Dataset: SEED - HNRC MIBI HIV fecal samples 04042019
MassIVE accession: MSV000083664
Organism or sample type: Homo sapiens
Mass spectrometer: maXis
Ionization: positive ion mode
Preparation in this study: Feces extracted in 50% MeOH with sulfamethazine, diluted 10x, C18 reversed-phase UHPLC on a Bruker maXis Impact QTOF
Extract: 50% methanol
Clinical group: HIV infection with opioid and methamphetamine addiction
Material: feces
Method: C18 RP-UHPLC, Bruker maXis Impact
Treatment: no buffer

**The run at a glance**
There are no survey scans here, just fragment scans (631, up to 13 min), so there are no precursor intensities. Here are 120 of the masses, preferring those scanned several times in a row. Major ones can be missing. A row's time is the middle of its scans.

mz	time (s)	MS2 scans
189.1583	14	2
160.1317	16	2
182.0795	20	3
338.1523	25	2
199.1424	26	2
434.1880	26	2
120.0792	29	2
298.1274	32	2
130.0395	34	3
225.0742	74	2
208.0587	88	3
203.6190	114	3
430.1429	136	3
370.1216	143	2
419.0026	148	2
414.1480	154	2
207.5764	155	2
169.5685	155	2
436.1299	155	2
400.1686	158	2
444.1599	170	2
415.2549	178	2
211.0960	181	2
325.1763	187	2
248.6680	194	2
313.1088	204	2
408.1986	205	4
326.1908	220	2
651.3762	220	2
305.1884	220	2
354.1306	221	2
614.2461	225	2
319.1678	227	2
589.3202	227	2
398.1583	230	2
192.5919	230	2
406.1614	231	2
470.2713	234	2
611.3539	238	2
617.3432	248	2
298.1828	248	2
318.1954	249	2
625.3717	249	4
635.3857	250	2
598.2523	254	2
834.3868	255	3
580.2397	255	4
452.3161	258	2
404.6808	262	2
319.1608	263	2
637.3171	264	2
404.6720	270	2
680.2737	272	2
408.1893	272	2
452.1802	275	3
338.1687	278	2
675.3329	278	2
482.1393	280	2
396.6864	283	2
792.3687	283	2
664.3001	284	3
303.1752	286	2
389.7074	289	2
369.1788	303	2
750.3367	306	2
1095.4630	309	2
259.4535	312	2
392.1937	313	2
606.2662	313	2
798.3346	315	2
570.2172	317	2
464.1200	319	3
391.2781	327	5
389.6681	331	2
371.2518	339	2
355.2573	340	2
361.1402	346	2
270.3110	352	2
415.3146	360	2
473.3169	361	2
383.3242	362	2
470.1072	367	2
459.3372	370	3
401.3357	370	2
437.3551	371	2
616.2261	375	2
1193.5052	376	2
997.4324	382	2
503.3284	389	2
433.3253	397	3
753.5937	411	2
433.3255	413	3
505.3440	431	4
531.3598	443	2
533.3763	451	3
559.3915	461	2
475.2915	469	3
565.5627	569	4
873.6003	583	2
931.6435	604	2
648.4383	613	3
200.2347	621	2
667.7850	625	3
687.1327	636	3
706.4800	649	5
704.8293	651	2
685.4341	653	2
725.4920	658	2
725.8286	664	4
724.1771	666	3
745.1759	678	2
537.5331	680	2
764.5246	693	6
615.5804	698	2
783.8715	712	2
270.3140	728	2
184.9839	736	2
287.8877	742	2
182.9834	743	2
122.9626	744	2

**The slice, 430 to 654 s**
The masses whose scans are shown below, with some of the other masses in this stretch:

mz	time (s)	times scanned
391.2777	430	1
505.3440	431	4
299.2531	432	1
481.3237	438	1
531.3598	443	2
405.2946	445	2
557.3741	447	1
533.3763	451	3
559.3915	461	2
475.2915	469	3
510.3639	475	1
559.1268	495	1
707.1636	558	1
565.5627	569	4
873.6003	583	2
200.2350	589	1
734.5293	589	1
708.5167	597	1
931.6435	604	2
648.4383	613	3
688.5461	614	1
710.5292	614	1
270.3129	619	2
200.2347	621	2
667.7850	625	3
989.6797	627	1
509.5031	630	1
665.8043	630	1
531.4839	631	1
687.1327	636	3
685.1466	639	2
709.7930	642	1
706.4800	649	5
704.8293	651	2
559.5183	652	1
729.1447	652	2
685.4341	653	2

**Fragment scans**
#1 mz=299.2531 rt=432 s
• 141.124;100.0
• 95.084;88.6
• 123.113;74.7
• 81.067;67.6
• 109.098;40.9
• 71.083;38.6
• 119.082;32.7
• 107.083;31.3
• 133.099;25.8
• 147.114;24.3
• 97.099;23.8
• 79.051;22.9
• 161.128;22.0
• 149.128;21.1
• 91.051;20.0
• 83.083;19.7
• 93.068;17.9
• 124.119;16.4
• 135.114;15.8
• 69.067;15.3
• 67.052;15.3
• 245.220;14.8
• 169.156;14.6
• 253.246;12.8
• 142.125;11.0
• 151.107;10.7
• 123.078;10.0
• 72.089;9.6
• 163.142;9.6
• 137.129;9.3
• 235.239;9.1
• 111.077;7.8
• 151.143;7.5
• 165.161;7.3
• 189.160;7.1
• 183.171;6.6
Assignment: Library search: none. Formula: undetermined. Neutral losses: CH2O2 to 253.246, 3 H2O to 245.220.

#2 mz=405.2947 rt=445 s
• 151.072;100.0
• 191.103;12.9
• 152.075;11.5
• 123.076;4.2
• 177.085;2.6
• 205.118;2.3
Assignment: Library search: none. Tentative formulas, best first: C20H41N2O6+, score 0.45.

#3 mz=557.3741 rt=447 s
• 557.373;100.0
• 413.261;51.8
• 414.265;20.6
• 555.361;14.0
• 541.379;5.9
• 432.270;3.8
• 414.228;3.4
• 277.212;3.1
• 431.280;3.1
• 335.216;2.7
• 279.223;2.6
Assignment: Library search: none. Tentative formulas, best first: C28H53N4O5S+, score 0.08.

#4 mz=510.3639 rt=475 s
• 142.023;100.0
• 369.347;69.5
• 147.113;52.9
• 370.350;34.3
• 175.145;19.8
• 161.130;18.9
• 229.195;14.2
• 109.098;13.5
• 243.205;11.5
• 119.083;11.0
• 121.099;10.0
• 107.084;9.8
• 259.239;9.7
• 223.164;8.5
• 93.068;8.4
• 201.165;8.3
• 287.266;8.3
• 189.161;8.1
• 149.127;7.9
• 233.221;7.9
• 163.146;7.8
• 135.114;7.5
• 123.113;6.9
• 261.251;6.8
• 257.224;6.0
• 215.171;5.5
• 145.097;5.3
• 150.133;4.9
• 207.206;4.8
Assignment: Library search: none. Formula: undetermined. Neutral losses: C2H8NO4P to 369.347. Fragments with one fitting formula: 149.127 C6H17N2O2+.

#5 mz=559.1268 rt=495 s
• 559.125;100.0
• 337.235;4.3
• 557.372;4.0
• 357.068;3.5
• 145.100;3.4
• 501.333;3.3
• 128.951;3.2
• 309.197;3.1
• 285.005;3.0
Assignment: Likely siloxane background ion. A better scan would help confirm this. (p = 0.90)

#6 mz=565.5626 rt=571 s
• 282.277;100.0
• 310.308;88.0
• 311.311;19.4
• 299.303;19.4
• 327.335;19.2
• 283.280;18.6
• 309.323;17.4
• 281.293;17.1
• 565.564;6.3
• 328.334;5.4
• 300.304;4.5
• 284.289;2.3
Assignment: Likely N-[2-(hexadecanoylamino)ethyl]octadecanamide, CCCCCCCCCCCCCCCCCC(=O)NCCNC(=O)CCCCCCCCCCCCCCC or a close isomer (C36H72N2O2, [M+H]+). (p = 0.73). Likely class: Fatty Acyls.
Peak formulas, by exact mass:
- 281.293 C18H37N2+
- 282.277 C18H36NO+
- 299.303 C18H39N2O+
- 309.323 C20H41N2+
- 310.308 C20H40NO+
- 327.335 C20H43N2O+
- 565.564 C36H73N2O2+ precursor

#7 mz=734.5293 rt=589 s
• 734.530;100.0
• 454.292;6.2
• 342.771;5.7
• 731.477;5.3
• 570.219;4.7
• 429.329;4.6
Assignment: Best ion formula, uncertain: C44H73NNaO6+. A better scan would help confirm this.

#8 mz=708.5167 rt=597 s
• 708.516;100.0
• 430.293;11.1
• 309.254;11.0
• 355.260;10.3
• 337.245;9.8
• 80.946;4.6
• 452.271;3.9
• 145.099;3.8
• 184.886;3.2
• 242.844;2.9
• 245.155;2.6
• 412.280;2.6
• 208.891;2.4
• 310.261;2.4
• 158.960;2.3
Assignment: Likely formula C42H71NO6 ([M+Na]+, ion C42H71NNaO6+). (p = 0.88). Likely class: Steroids and steroid derivatives. This ion alone may not settle the call.
Peak formulas, by exact mass:
- 245.155 C16H21O2+
- 412.280 C24H39NNaO3+
- 708.516 C42H71NNaO6+ precursor

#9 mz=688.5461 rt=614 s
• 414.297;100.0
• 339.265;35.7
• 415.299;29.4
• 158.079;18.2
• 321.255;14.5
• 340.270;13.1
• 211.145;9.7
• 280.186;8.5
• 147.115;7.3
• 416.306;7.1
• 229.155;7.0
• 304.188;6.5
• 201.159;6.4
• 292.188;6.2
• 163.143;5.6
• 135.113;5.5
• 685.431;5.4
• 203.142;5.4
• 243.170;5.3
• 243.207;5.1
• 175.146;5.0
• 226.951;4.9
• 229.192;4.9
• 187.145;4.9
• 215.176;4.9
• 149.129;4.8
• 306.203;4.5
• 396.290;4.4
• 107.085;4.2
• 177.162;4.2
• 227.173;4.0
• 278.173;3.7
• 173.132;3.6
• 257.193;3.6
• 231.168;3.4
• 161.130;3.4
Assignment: Best ion formula, uncertain: C42H74NO6+. A better scan would help confirm this. (p = 0.79).
Peak formulas, by exact mass:
- 107.085 C8H11+
- 177.162 C13H21+
- 203.142 C14H19O+
- 304.188 C18H26NO3+
- 321.255 C24H33+
- 339.265 C24H35O+

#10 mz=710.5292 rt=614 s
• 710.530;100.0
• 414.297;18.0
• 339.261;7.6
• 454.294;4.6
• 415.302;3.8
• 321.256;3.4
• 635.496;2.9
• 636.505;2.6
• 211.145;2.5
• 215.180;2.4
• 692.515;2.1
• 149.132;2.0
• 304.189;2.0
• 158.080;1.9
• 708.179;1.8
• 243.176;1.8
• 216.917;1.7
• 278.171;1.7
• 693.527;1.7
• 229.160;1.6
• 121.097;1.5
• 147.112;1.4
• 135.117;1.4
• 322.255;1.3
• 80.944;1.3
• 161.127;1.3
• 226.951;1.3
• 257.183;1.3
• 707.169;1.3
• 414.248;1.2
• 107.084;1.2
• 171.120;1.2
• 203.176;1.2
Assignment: Best ion formula, uncertain: C44H72NO6+. A better scan would help confirm this. (p = 0.68).
Possible structures for C44H71NO6 [M+H]+ (probability):
- CCC=CCC=CCC=CCCCCCCCC(=O)OC1CCC2(C)C(CCC3C2CC(O)C2(C)C(C(C)CCC(=O)NCC(=O)O)CCC32)C1: 0.30
- something else: 0.70
Peak formulas, by exact mass:
- 107.084 C8H11+
- 135.117 C10H15+
- 149.132 C11H17+
- 158.080 C7H12NO3+
- 215.180 C16H23+
- 229.160 C16H21O+
- 243.176 C17H23O+
- 304.189 C18H26NO3+
- 321.256 C24H33+
- 322.255 C16H36NO5+
- 454.294 C28H40NO4+
- 710.530 C44H72NO6+ precursor

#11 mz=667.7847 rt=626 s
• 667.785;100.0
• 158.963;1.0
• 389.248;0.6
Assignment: Likely inorganic or metal-containing ion. A better scan would help confirm this. (p = 0.73)

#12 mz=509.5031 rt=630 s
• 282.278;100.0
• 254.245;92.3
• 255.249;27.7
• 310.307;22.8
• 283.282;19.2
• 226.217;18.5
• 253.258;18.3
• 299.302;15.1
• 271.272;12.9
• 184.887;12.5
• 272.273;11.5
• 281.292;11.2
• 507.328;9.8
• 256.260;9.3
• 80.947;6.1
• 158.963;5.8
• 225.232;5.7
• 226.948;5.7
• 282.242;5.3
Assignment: Ion formula C32H65N2O2+; adduct and structure open. A better scan would help confirm this. Some main peaks are unassigned, so the spectrum may be mixed.

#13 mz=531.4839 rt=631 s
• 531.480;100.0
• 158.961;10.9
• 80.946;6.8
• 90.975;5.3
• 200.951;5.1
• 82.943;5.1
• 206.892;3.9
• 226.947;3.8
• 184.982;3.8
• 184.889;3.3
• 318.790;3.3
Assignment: Ion formula C32H64N2NaO2+; adduct and structure open. This ion alone may not settle the call.

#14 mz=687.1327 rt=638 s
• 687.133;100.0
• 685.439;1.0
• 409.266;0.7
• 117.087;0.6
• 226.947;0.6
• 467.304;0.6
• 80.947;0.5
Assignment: Likely inorganic or metal-containing ion. A better scan would help confirm this. (p = 0.78)

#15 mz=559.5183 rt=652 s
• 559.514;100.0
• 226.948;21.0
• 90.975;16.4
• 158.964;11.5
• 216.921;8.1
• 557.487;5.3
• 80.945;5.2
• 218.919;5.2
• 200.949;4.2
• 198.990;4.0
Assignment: Likely inorganic or metal-containing ion. (p = 0.80)

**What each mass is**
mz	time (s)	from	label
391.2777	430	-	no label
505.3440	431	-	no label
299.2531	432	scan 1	no label
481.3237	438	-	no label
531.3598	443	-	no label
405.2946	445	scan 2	no label
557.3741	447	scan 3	no label
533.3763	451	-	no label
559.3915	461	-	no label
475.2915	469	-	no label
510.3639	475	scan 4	no label
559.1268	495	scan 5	probably a siloxane background ion
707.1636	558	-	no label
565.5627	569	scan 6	likely N-[2-(hexadecanoylamino)ethyl]octadecanamide or an isomer, C36H72N2O2 [M+H]+, usually a lab contaminant
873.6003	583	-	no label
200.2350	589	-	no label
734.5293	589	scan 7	tentatively C44H73NNaO6+
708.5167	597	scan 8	probably C42H71NO6 [M+Na]+
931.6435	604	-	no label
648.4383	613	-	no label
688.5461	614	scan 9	tentatively C42H74NO6+
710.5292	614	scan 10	tentatively C44H72NO6+
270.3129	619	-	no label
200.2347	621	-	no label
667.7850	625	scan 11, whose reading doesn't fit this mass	no label
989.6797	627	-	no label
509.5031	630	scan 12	probably C32H65N2O2+ (the spectrum may be mixed)
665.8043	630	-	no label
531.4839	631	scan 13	probably C32H64N2NaO2+
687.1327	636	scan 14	probably an inorganic or metal-containing ion
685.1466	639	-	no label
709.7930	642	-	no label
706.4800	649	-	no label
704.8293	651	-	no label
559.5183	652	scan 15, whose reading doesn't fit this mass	no label
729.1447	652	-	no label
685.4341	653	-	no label